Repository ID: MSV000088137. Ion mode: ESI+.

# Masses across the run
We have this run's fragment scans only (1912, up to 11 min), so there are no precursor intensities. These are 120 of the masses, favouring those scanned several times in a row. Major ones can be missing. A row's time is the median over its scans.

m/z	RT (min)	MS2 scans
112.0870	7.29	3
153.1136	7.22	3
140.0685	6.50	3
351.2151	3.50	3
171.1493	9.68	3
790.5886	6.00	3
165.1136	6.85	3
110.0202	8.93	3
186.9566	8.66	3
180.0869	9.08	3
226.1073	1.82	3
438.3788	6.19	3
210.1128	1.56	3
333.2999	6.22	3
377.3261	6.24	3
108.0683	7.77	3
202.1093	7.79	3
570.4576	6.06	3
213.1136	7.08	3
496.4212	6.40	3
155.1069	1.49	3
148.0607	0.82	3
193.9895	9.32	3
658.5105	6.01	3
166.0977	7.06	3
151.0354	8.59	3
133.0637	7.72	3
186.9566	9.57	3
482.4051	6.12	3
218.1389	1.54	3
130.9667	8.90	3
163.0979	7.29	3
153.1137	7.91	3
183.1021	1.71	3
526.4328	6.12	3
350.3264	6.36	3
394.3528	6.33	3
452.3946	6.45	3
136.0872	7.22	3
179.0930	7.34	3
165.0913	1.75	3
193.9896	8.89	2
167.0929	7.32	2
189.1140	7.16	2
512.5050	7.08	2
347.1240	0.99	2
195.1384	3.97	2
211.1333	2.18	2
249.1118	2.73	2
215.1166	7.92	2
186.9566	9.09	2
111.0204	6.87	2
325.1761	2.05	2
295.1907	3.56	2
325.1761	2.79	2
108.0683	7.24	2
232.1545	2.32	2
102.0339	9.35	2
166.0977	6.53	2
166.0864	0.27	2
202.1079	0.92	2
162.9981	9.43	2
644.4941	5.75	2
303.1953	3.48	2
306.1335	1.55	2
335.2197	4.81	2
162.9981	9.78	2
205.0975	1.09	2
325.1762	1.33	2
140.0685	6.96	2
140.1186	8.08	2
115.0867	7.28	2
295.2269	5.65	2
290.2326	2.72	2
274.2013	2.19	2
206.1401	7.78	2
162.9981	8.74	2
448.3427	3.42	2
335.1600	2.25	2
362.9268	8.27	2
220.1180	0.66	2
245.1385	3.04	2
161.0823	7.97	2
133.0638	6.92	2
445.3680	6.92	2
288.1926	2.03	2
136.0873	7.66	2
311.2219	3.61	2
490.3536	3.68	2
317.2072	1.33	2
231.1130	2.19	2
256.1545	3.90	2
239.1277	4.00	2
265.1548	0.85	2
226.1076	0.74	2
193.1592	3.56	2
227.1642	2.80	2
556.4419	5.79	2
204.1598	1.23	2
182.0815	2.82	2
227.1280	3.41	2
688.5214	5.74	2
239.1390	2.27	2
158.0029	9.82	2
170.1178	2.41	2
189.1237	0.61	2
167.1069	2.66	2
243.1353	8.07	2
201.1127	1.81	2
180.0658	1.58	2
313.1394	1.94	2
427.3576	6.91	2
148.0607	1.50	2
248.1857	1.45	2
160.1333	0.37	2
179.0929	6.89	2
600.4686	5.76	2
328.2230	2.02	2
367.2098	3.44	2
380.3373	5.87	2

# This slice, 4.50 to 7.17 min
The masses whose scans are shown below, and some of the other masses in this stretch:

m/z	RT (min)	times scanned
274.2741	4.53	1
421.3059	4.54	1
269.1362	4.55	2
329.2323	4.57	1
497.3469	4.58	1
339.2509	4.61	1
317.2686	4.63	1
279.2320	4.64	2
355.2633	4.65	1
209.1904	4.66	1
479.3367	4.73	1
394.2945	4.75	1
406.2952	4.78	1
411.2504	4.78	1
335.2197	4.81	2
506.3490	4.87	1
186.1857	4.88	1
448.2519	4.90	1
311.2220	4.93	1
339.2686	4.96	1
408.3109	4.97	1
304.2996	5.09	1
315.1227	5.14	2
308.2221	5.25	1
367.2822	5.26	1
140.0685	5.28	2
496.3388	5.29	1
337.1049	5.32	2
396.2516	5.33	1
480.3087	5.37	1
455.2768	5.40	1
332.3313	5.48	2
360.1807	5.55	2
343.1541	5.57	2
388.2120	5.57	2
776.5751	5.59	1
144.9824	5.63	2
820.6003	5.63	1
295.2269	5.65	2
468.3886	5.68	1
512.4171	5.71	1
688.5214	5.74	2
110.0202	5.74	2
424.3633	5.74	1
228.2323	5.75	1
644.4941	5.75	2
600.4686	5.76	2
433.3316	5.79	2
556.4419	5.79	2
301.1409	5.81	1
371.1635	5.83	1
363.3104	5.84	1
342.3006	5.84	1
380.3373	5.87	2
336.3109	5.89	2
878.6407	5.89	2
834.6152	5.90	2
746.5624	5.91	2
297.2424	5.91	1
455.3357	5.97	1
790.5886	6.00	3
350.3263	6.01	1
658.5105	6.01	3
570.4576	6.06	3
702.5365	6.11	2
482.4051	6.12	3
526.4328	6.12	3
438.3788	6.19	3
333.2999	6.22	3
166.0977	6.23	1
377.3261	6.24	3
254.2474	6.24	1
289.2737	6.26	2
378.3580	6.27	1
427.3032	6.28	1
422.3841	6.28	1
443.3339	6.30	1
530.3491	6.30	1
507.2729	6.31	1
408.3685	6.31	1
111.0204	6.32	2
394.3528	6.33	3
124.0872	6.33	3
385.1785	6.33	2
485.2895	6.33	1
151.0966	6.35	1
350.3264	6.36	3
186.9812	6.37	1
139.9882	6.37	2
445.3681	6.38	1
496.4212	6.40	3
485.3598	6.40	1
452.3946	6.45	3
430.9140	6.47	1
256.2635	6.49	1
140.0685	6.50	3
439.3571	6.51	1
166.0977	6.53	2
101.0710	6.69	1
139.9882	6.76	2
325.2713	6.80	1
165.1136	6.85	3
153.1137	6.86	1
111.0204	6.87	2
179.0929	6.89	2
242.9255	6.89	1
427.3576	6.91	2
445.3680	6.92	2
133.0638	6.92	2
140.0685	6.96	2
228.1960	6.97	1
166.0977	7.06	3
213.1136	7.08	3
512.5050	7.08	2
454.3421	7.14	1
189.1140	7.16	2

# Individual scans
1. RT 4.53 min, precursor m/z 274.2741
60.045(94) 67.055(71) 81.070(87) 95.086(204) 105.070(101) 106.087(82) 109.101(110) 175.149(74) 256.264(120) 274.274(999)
Tentative composition C16H36NO2+.
Peaks:
60.045: C2H6NO+
67.055: C5H7+
81.070: C6H9+
95.086: C7H11+
106.087: C4H12NO2+
109.101: C8H13+
256.264: C16H34NO+ loss of H2O
274.274: precursor

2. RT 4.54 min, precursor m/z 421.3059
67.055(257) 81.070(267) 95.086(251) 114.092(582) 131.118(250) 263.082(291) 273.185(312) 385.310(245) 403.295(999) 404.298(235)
Ion C24H41N2O4+, likely [M+H]+ of C24H40N2O4; structure open.
Peaks:
67.055: C5H7+
81.070: C6H9+
95.086: C7H11+
114.092: C6H12NO+
131.118: C6H15N2O+
273.185: C18H25O2+
403.295: C24H39N2O3+ loss of H2O

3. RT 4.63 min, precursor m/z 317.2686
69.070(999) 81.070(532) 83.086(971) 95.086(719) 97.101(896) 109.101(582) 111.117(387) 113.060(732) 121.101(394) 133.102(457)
Ion C18H37O4+, likely [M+H]+ of C18H36O4; structure open. Likely class: Fatty Acyls.
Peaks:
69.070: C5H9+
81.070: C6H9+
83.086: C6H11+
95.086: C7H11+
97.101: C7H13+
109.101: C8H13+
111.117: C8H15+
113.060: C6H9O2+
121.101: C9H13+
133.102: C10H13+

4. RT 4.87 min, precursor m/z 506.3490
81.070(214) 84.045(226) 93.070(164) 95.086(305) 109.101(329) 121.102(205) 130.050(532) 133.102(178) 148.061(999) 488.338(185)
Ion formula C29H48NO6+; adduct and structure open.
Peaks:
81.070: C6H9+
84.045: C4H6NO+
93.070: C7H9+
95.086: C7H11+
109.101: C8H13+
121.102: C9H13+
130.050: C5H8NO3+
133.102: C10H13+
148.061: C5H10NO4+
488.338: C29H46NO5+ loss of H2O

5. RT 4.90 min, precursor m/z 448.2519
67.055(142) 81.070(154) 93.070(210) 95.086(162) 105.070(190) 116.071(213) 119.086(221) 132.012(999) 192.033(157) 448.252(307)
Formula C25H37NO4S ([M+H]+), rings plus double bonds: 8. No structure assigned.
Peaks:
67.055: C5H7+
81.070: C6H9+
93.070: C7H9+
95.086: C7H11+
105.070: C8H9+
116.071: C5H10NO2+
119.086: C9H11+
132.012: C4H6NO2S+
192.033: C6H10NO4S+
448.252: precursor

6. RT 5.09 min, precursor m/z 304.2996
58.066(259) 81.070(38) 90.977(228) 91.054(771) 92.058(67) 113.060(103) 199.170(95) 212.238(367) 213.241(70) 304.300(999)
Benzododecinium, CCCCCCCCCCCC[N+](C)(C)Cc1ccccc1 or a close isomer (C21H38N, [M]+). Likely class: Benzene and substituted derivatives.
Peaks:
58.066: C3H8N+
81.070: C6H9+
91.054: C7H7+
212.238: C14H30N+ loss of C7H8
304.300: precursor

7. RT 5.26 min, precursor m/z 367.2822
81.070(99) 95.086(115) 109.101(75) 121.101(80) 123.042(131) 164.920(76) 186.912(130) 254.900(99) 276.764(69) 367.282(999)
Tentative composition C20H40NaO4+.

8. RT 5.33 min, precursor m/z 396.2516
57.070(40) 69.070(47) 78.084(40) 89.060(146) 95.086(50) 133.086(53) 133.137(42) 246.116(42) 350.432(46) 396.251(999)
Ion C23H35NNaO3+, likely [M+Na]+ of C23H35NO3; structure open. Likely class: Phenols. This ion alone may not settle the call.
Peaks:
57.070: C4H9+
69.070: C5H9+
95.086: C7H11+
396.251: precursor

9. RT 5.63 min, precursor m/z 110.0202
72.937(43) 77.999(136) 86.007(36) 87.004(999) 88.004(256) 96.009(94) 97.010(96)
Reads as inorganic or metal-containing ion. This scan alone may not settle the call.

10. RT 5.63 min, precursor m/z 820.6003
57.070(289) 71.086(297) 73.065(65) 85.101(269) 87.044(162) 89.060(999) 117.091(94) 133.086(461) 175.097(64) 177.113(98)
Ion C40H86NO15+, likely [M+NH4]+ of C40H82O15; structure open.
Peaks:
57.070: C4H9+
71.086: C5H11+
73.065: C4H9O+
85.101: C6H13+
87.044: C4H7O2+
89.060: C4H9O2+
117.091: C6H13O2+
133.086: C6H13O3+
175.097: C8H15O4+
177.113: C8H17O4+

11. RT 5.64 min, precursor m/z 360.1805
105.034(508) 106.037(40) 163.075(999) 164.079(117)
Tentatively Di(propylene glycol) dibenzoate, CC(COCC(C)OC(=O)c1ccccc1)OC(=O)c1ccccc1 (C20H22O5, [M+NH4]+). Likely class: Benzene and substituted derivatives.
Peaks:
105.034: C7H5O+
163.075: C10H11O2+
Ranked candidates for C20H22O5 [M+NH4]+:
0.63 Di(propylene glycol) dibenzoate, CC(COCC(C)OC(=O)c1ccccc1)OC(=O)c1ccccc1
0.14 2-(2-benzoyloxypropoxy)propyl benzoate, CC(COC(=O)c1ccccc1)OCC(C)OC(=O)c1ccccc1
0.06 2-(1-benzoyloxypropan-2-yloxy)propyl benzoate, CC(COC(=O)c1ccccc1)OC(C)COC(=O)c1ccccc1
0.04 3-(3-benzoyloxypropoxy)propyl benzoate, O=C(OCCCOCCCOC(=O)c1ccccc1)c1ccccc1
0.13 something else

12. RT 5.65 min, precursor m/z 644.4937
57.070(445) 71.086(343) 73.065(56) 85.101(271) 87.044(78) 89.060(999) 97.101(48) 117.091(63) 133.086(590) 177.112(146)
[M+NH4]+ of C32H66O11; a weak lead is CCCCCCCCCCCCOCCOCCOCCOCCOCCOCCOCCOCCOCCOCCO or something close to it. Likely class: Organooxygen compounds.
Peaks:
57.070: C4H9+
71.086: C5H11+
73.065: C4H9O+
85.101: C6H13+
87.044: C4H7O2+
89.060: C4H9O2+
97.101: C7H13+
117.091: C6H13O2+
133.086: C6H13O3+
177.112: C8H17O4+

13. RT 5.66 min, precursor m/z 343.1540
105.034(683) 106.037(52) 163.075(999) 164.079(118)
Appears at about the same time as scan 11, and the two masses fit one molecule, C20H22O5, as [M+NH4]+ there and [M+H]+ here. Tentatively Di(propylene glycol) dibenzoate, CC(COCC(C)OC(=O)c1ccccc1)OC(=O)c1ccccc1 (C20H22O5, [M+H]+). Likely class: Benzene and substituted derivatives.
Peaks:
105.034: C7H5O+
163.075: C10H11O2+
Ranked candidates for C20H22O5 [M+H]+:
0.61 Di(propylene glycol) dibenzoate, CC(COCC(C)OC(=O)c1ccccc1)OC(=O)c1ccccc1
0.11 2-(2-benzoyloxypropoxy)propyl benzoate, CC(COC(=O)c1ccccc1)OCC(C)OC(=O)c1ccccc1
0.10 3-(3-benzoyloxypropoxy)propyl benzoate, O=C(OCCCOCCCOC(=O)c1ccccc1)c1ccccc1
0.09 2-(1-benzoyloxypropan-2-yloxy)propyl benzoate, CC(COC(=O)c1ccccc1)OC(C)COC(=O)c1ccccc1
0.09 something else

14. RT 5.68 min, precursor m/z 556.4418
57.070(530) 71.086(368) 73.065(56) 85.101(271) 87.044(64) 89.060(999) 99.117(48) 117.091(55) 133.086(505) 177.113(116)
[M+NH4]+ of C28H58O9; probably Octaethylene glycol monododecyl ether, CCCCCCCCCCCCOCCOCCOCCOCCOCCOCCOCCOCCO or a near isomer. Likely class: Organooxygen compounds.
Peaks:
57.070: C4H9+
71.086: C5H11+
73.065: C4H9O+
85.101: C6H13+
87.044: C4H7O2+
89.060: C4H9O2+
99.117: C7H15+
117.091: C6H13O2+
133.086: C6H13O3+
177.113: C8H17O4+

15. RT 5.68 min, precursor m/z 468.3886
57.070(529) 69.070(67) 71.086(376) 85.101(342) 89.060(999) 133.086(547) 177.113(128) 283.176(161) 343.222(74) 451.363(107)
[M+NH4]+ of C24H50O7; a weak lead is Hexaethylene glycol monododecyl ether, CCCCCCCCCCCCOCCOCCOCCOCCOCCOCCO or something close to it. Likely class: Organooxygen compounds.
Peaks:
57.070: C4H9+
69.070: C5H9+
71.086: C5H11+
85.101: C6H13+
283.176: C12H27O7+
451.363: C24H51O7+ loss of NH3

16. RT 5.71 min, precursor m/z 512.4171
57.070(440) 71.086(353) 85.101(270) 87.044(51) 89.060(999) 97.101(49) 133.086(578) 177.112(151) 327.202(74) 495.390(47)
[M+NH4]+ of C26H54O8; a weak lead is Dodecylheptaglycol, CCCCCCCCCCCCOCCOCCOCCOCCOCCOCCOCCO or something close to it.
Peaks:
57.070: C4H9+
71.086: C5H11+
85.101: C6H13+
87.044: C4H7O2+
89.060: C4H9O2+
97.101: C7H13+
133.086: C6H13O3+
177.112: C8H17O4+
327.202: C14H31O8+
495.390: C26H55O8+ loss of NH3

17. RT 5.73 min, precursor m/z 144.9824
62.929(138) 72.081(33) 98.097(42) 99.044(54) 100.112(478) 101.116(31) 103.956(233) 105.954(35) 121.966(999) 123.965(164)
Reads as inorganic or metal-containing ion. This scan alone may not settle the call.

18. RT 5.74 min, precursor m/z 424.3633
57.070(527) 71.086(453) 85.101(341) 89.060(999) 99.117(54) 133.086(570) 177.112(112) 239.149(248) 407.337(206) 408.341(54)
[M+NH4]+ of C22H46O6; a weak lead is Laureth-5, CCCCCCCCCCCCOCCOCCOCCOCCOCCO or something close to it. Likely class: Organooxygen compounds.
Peaks:
57.070: C4H9+
71.086: C5H11+
85.101: C6H13+
99.117: C7H15+
239.149: C10H23O6+
407.337: C22H47O6+ loss of NH3

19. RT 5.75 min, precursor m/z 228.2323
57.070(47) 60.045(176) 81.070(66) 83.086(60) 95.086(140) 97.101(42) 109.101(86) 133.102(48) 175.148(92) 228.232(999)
Ion C14H30NO+, likely [M+H]+ of C14H29NO; structure open.
Peaks:
57.070: C4H9+
60.045: C2H6NO+
81.070: C6H9+
83.086: C6H11+
95.086: C7H11+
97.101: C7H13+
109.101: C8H13+
228.232: precursor

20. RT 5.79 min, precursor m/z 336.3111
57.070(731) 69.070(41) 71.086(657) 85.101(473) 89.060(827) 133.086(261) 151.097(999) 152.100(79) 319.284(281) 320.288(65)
[M+NH4]+ of C18H38O4; probably Triethylene Glycol Monododecyl Ether, CCCCCCCCCCCCOCCOCCOCCO or a near isomer. Likely class: Organooxygen compounds.
Peaks:
57.070: C4H9+
69.070: C5H9+
71.086: C5H11+
85.101: C6H13+
151.097: C6H15O4+
319.284: C18H39O4+ loss of NH3

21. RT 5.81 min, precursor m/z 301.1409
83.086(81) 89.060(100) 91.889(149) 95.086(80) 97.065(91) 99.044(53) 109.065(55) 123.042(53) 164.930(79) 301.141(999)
Tentative composition C16H22NaO4+.
Peaks:
83.086: C6H11+
95.086: C7H11+
97.065: C6H9O+
99.044: C5H7O2+
109.065: C7H9O+
123.042: C5H8NaO2+
301.141: precursor
Ranked candidates for C16H22O4 [M+Na]+:
0.35 CCCCCCOc1ccc(C(=O)CCC(=O)O)cc1
0.08 2-nonanoyloxybenzoic acid, CCCCCCCCC(=O)Oc1ccccc1C(=O)O
0.57 something else

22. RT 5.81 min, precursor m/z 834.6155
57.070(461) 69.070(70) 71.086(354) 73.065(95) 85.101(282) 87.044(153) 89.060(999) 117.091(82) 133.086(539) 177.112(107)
Ion C41H88NO15+, likely [M+NH4]+ of C41H84O15; structure open.
Peaks:
57.070: C4H9+
69.070: C5H9+
71.086: C5H11+
73.065: C4H9O+
85.101: C6H13+
87.044: C4H7O2+
89.060: C4H9O2+
117.091: C6H13O2+
133.086: C6H13O3+
177.112: C8H17O4+
Ranked candidates for C41H84O15 [M+NH4]+:
0.28 CCCCCCCCCCCCCOCCOCCOCCOCCOCCOCCOCCOCCOCCOCCOCCOCCOCCOCCO
0.06 CC(C)CCCCCCCCCCOCCOCCOCCOCCOCCOCCOCCOCCOCCOCCOCCOCCOCCOCCO
0.66 something else

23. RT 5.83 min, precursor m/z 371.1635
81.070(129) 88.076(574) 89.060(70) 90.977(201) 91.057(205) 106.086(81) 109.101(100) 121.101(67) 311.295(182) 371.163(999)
Tentative composition C25H23O3+. Possibly formed in the source.

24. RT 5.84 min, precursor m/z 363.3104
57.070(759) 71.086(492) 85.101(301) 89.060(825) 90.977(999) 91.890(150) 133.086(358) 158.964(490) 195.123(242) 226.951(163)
[M+H]+ of C20H42O5; a weak lead is 3,6,9,12-Tetraoxatetracosan-1-ol, CCCCCCCCCCCCOCCOCCOCCOCCO or something close to it. Likely class: Organooxygen compounds.
Peaks:
57.070: C4H9+
71.086: C5H11+
85.101: C6H13+
195.123: C8H19O5+

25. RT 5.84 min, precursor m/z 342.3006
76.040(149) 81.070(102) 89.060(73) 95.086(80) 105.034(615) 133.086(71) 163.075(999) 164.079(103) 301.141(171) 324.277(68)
Tentative composition C20H40NO3+.

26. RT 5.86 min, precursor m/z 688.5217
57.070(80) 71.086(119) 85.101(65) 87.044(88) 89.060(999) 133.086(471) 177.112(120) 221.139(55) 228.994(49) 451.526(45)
[M+NH4]+ of C34H70O12; a weak lead is CCCCCCCCCCCCOCCOCCOCCOCCOCCOCCOCCOCCOCCOCCOCCO or something close to it. Likely class: Organooxygen compounds.
Peaks:
57.070: C4H9+
71.086: C5H11+
85.101: C6H13+
87.044: C4H7O2+
89.060: C4H9O2+
133.086: C6H13O3+
177.112: C8H17O4+
221.139: C10H21O5+
451.526: C32H67+

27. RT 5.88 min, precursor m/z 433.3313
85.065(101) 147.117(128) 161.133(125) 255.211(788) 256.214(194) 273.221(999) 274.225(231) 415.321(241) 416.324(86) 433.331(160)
[M+H]+ of C27H44O4; a weak lead is Barbourgenin, CC1C2C(CC3C4CCC5CC(O)CCC5(C)C4CCC32C)OC12CCC(CO)CO2 or something close to it.
Peaks:
85.065: C5H9O+
147.117: C11H15+
161.133: C12H17+
255.211: C19H27+
273.221: C19H29O+
415.321: C27H43O3+ loss of H2O
433.331: precursor

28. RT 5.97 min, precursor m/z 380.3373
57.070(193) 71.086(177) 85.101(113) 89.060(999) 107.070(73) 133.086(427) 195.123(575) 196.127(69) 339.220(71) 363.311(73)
Appears at about the same time as scan 24, and together they fit one molecule, C20H42O5, as [M+H]+ there and [M+NH4]+ here. [M+NH4]+ of C20H42O5; probably 3,6,9,12-Tetraoxatetracosan-1-ol, CCCCCCCCCCCCOCCOCCOCCOCCO or a near isomer. Likely class: Organooxygen compounds.
Peaks:
57.070: C4H9+
71.086: C5H11+
85.101: C6H13+
107.070: C4H11O3+
195.123: C8H19O5+
363.311: C20H43O5+ loss of NH3

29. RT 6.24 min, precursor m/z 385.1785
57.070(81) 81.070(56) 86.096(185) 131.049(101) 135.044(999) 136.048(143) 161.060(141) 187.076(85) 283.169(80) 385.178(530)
Candidate ion formulas, none certain: C18H29N2O5S+, score 0.14. Fragments with one fitting formula: 86.096 C5H12N+, 81.070 C6H9+, 57.070 C4H9+. Often a marker: 86.096 (leucine or isoleucine immonium); isomers are possible.

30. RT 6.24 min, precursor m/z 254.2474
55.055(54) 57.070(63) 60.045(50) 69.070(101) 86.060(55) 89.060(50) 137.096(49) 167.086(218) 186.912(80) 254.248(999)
Ion formula C16H32NO+; adduct and structure open. This scan alone may not settle the call.
Peaks:
55.055: C4H7+
57.070: C4H9+
60.045: C2H6NO+
69.070: C5H9+
86.060: C4H8NO+
137.096: C9H13O+
254.248: precursor

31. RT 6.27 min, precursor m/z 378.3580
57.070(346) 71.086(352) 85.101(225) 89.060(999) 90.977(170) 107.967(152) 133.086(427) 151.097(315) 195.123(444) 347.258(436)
Ion C21H48NO4+, likely [M+NH4]+ of C21H44O4; structure open. This scan alone may not settle the call.
Peaks:
57.070: C4H9+
71.086: C5H11+
85.101: C6H13+
151.097: C6H15O4+
Ranked candidates for C21H44O4 [M+NH4]+:
0.41 2-[2-(2-pentadecoxyethoxy)ethoxy]ethanol, CCCCCCCCCCCCCCCOCCOCCOCCO
0.59 something else

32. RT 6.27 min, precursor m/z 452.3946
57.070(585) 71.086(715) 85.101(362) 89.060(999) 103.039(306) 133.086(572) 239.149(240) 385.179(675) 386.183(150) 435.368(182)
[M+NH4]+ of C24H50O6; a weak lead is CCCCCCCCCCCCCCOCCOCCOCCOCCOCCO or something close to it. Likely class: Organooxygen compounds.
Peaks:
57.070: C4H9+
71.086: C5H11+
85.101: C6H13+
103.039: C4H7O3+
239.149: C10H23O6+
435.368: C24H51O6+ loss of NH3

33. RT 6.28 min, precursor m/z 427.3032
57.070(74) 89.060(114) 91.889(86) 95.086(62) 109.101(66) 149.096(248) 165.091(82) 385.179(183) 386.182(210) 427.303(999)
Tentative composition C22H44NaO6+.

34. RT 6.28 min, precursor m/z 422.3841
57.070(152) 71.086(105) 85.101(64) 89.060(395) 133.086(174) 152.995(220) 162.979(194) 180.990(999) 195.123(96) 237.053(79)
Tentative composition C23H52NO5+. Some main peaks are unassigned, so the spectrum may be mixed.

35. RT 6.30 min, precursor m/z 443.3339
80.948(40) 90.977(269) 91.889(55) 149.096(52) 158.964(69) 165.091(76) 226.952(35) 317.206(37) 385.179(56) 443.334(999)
Ion formula C23H48NaO6+; adduct and structure open. This ion alone may not settle the call.

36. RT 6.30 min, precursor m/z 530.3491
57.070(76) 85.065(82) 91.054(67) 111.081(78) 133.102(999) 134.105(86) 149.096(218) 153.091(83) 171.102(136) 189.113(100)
Ion C31H48NO6+, likely [M+NH4]+ of C31H44O6; structure open.
Peaks:
57.070: C4H9+
85.065: C5H9O+
91.054: C7H7+
111.081: C7H11O+
133.102: C10H13+
149.096: C10H13O+
153.091: C9H13O2+
171.102: C9H15O3+
189.113: C9H17O4+

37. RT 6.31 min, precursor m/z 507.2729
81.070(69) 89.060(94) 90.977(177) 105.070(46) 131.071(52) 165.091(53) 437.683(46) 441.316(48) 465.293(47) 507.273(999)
Ion formula C29H40NaO6+; adduct and structure open. This ion alone may not settle the call.

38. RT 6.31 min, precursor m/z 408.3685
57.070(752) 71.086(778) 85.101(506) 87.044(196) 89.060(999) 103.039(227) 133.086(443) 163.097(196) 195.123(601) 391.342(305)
[M+NH4]+ of C22H46O5; a weak lead is 2-[2-[2-(2-tetradecoxyethoxy)ethoxy]ethoxy]ethanol, CCCCCCCCCCCCCCOCCOCCOCCOCCO or something close to it. Likely class: Organooxygen compounds.
Peaks:
57.070: C4H9+
71.086: C5H11+
85.101: C6H13+
87.044: C4H7O2+
103.039: C4H7O3+
163.097: C7H15O4+
195.123: C8H19O5+
391.342: C22H47O5+ loss of NH3
Ranked candidates for C22H46O5 [M+NH4]+:
0.20 2-[2-[2-(2-tetradecoxyethoxy)ethoxy]ethoxy]ethanol, CCCCCCCCCCCCCCOCCOCCOCCOCCO
0.80 something else

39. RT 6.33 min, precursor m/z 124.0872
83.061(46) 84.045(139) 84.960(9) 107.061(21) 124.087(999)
Tentative composition C6H10N3+.

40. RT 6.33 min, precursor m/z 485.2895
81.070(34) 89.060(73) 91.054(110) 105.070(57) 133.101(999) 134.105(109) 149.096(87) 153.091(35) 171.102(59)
Level 3: C29H40O6 | [M+H]+ | CCCc1ccc(C2OC(C(O)CO)C3OC(c4ccc(CCC)cc4)OC(CCC)C3O2)cc1 or isomer.
Peaks:
91.054: C7H7+
105.070: C8H9+
133.101: C10H13+
149.096: C10H13O+
153.091: C9H13O2+

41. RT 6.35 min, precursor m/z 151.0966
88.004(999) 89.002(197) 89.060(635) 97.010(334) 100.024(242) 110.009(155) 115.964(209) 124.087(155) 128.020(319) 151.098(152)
Tentative composition C6H15O4+. Possibly formed in the source. Some main peaks are unassigned, so the spectrum may be mixed.

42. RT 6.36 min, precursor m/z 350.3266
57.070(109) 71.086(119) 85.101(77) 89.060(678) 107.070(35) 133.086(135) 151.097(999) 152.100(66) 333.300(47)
[M+NH4]+ of C19H40O4; a weak lead is 2-[2-(2-tridecoxyethoxy)ethoxy]ethanol, CCCCCCCCCCCCCOCCOCCOCCO or something close to it. Likely class: Organooxygen compounds.
Peaks:
57.070: C4H9+
71.086: C5H11+
85.101: C6H13+
151.097: C6H15O4+
333.300: C19H41O4+ loss of NH3

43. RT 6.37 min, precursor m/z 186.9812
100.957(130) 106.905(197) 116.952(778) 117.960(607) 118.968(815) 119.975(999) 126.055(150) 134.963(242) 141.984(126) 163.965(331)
Reads as inorganic or metal-containing ion.

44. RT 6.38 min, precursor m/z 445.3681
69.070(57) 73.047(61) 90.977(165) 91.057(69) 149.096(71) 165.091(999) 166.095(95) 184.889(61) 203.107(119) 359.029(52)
Ion C29H49O3+, likely [M+H]+ of C29H48O3; structure open. Likely class: Prenol lipids.
Peaks:
69.070: C5H9+
149.096: C10H13O+
165.091: C10H13O2+
203.107: C13H15O2+

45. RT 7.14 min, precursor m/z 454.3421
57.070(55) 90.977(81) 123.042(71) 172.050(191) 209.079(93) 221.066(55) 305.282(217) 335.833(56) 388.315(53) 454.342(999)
Fragments with one fitting formula: 57.070 C4H9+.

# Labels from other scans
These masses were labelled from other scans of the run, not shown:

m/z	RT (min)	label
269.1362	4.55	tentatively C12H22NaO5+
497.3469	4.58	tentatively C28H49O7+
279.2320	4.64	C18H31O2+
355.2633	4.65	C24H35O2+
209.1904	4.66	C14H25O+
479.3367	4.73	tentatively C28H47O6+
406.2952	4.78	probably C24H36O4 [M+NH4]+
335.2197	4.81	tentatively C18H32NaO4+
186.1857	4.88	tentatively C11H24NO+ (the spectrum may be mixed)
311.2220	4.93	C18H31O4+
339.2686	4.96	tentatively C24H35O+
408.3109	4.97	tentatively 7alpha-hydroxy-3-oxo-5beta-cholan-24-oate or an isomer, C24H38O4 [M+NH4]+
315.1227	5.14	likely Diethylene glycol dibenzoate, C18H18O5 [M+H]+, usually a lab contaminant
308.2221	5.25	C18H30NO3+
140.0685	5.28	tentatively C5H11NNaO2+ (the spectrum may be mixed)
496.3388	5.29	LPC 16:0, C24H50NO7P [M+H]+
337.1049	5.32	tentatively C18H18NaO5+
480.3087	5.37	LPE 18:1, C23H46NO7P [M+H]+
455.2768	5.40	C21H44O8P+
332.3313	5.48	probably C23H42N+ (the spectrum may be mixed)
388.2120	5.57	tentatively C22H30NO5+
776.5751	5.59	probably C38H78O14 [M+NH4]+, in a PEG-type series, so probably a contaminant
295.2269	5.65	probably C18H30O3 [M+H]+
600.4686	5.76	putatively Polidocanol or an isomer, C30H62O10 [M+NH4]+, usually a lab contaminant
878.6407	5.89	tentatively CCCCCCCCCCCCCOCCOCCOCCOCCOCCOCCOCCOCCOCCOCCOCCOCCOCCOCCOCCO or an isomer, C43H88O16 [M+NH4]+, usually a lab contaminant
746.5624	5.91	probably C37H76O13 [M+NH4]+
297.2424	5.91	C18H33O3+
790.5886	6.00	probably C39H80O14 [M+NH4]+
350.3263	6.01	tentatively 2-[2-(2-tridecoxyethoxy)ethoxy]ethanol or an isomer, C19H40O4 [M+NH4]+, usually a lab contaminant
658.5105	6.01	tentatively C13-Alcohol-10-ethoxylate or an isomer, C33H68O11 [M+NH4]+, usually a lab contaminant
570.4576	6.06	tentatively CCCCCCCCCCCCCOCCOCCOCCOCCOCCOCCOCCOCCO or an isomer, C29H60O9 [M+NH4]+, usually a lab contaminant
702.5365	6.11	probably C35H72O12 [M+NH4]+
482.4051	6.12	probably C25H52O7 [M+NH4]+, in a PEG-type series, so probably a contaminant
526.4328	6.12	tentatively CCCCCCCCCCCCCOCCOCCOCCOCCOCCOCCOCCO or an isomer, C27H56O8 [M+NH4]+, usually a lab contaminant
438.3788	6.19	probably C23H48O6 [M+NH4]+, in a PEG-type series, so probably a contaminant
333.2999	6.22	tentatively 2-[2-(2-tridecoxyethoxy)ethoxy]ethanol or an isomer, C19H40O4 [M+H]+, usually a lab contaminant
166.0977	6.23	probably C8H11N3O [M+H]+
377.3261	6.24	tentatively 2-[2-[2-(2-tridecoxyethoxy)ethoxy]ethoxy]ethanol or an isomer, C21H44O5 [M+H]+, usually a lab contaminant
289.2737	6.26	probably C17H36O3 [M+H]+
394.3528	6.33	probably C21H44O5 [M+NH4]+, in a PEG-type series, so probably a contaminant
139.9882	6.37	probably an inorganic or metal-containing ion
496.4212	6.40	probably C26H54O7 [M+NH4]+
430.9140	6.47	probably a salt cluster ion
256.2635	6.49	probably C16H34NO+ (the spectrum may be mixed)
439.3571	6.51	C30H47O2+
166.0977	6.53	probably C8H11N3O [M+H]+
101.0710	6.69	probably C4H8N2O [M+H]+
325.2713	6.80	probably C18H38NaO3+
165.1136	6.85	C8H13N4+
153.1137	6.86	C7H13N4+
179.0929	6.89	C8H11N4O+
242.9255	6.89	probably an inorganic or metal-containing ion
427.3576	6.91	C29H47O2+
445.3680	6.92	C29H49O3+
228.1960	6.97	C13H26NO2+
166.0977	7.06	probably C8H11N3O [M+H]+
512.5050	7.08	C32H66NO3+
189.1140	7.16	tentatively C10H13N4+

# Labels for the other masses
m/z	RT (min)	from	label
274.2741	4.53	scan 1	tentatively C16H36NO2+
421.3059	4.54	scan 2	probably C24H40N2O4 [M+H]+
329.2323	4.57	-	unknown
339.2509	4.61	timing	probably [M+Na]+ of the molecule that gives 317.2686 (C18H36O4)
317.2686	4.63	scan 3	probably C18H36O4 [M+H]+
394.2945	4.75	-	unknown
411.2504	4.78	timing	probably [M+Na]+ of the molecule that gives 406.2952 (C24H36O4)
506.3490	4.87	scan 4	C29H48NO6+
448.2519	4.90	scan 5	probably C25H37NO4S [M+H]+
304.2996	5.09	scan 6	Benzododecinium or an isomer, C21H38N [M]+, usually a lab contaminant
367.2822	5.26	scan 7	tentatively C20H40NaO4+
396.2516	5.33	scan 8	probably C23H35NO3 [M+Na]+
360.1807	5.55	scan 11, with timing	probably [M+NH4]+ of the molecule that gives 343.1541 (tentatively Di(propylene glycol) dibenzoate), usually a lab contaminant
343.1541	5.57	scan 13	tentatively Di(propylene glycol) dibenzoate, C20H22O5 [M+H]+, usually a lab contaminant
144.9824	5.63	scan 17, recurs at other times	probably an inorganic or metal-containing ion (perhaps background, or a peak's tail)
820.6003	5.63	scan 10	probably C40H82O15 [M+NH4]+, in a PEG-type series, so probably a contaminant
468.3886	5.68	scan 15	tentatively Hexaethylene glycol monododecyl ether or an isomer, C24H50O7 [M+NH4]+, usually a lab contaminant
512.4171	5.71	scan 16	tentatively Dodecylheptaglycol or an isomer, C26H54O8 [M+NH4]+, usually a lab contaminant
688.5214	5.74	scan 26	tentatively CCCCCCCCCCCCOCCOCCOCCOCCOCCOCCOCCOCCOCCOCCOCCO or an isomer, C34H70O12 [M+NH4]+, usually a lab contaminant
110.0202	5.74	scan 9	probably an inorganic or metal-containing ion
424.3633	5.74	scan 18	tentatively Laureth-5 or an isomer, C22H46O6 [M+NH4]+, usually a lab contaminant
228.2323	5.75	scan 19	probably C14H29NO [M+H]+
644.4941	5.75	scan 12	tentatively CCCCCCCCCCCCOCCOCCOCCOCCOCCOCCOCCOCCOCCOCCO or an isomer, C32H66O11 [M+NH4]+, usually a lab contaminant
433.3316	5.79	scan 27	tentatively Barbourgenin or an isomer, C27H44O4 [M+H]+
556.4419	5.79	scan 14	likely Octaethylene glycol monododecyl ether or an isomer, C28H58O9 [M+NH4]+, usually a lab contaminant
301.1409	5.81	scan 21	tentatively C16H22NaO4+
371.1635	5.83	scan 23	tentatively C25H23O3+
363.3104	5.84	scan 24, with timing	probably [M+H]+ of the molecule that gives 380.3373 (likely 3,6,9,12-Tetraoxatetracosan-1-ol or an isomer), usually a lab contaminant
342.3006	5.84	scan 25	tentatively C20H40NO3+
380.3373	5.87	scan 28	likely 3,6,9,12-Tetraoxatetracosan-1-ol or an isomer, C20H42O5 [M+NH4]+, usually a lab contaminant
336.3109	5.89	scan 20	likely Triethylene Glycol Monododecyl Ether or an isomer, C18H38O4 [M+NH4]+, usually a lab contaminant
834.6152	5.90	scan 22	probably C41H84O15 [M+NH4]+
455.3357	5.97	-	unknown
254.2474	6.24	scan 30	probably C16H32NO+
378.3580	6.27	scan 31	probably C21H44O4 [M+NH4]+
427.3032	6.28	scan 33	tentatively C22H44NaO6+
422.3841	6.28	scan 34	tentatively C23H52NO5+ (the spectrum may be mixed)
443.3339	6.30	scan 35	probably C23H48NaO6+
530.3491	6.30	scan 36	probably C31H44O6 [M+NH4]+
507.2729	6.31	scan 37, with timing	probably [M+Na]+ of the molecule that gives 485.2895 (C29H40O6)
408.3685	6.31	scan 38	tentatively 2-[2-[2-(2-tetradecoxyethoxy)ethoxy]ethoxy]ethanol or an isomer, C22H46O5 [M+NH4]+, usually a lab contaminant
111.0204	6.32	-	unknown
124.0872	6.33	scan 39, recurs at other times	tentatively C6H10N3+ (perhaps background, or a peak's tail)
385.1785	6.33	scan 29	unknown
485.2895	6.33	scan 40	tentatively CCCc1ccc(C2OC(C(O)CO)C3OC(c4ccc(CCC)cc4)OC(CCC)C3O2)cc1 or an isomer, C29H40O6 [M+H]+
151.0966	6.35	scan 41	tentatively C6H15O4+ (the spectrum may be mixed)
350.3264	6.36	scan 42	tentatively 2-[2-(2-tridecoxyethoxy)ethoxy]ethanol or an isomer, C19H40O4 [M+NH4]+, usually a lab contaminant
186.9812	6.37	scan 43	probably an inorganic or metal-containing ion
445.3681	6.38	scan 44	probably C29H48O3 [M+H]+
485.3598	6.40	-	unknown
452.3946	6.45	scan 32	tentatively CCCCCCCCCCCCCCOCCOCCOCCOCCOCCO or an isomer, C24H50O6 [M+NH4]+, usually a lab contaminant
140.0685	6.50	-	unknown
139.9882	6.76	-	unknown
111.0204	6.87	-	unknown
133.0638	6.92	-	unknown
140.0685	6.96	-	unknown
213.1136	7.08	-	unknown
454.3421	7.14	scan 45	unknown

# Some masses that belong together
- At 4.63 min, 2 masses probably come from one molecule, C18H36O4: 317.2686 [M+H]+ and 339.2509 [M+Na]+.
- At 4.78 min, 2 masses probably come from one molecule, C24H36O4: 406.2952 [M+NH4]+ and 411.2504 [M+Na]+.
- At 5.57 min, 2 masses probably come from one molecule, tentatively Di(propylene glycol) dibenzoate (C20H22O5), usually a lab contaminant: 343.1541 [M+H]+ and 360.1807 [M+NH4]+.
- At 5.87 min, 2 masses probably come from one molecule, likely 3,6,9,12-Tetraoxatetracosan-1-ol or an isomer (C20H42O5), usually a lab contaminant: 380.3373 [M+NH4]+ and 363.3104 [M+H]+.
- At 6.33 min, 2 masses probably come from one molecule, tentatively CCCc1ccc(C2OC(C(O)CO)C3OC(c4ccc(CCC)cc4)OC(CCC)C3O2)cc1 or an isomer (C29H40O6): 485.2895 [M+H]+ and 507.2729 [M+Na]+.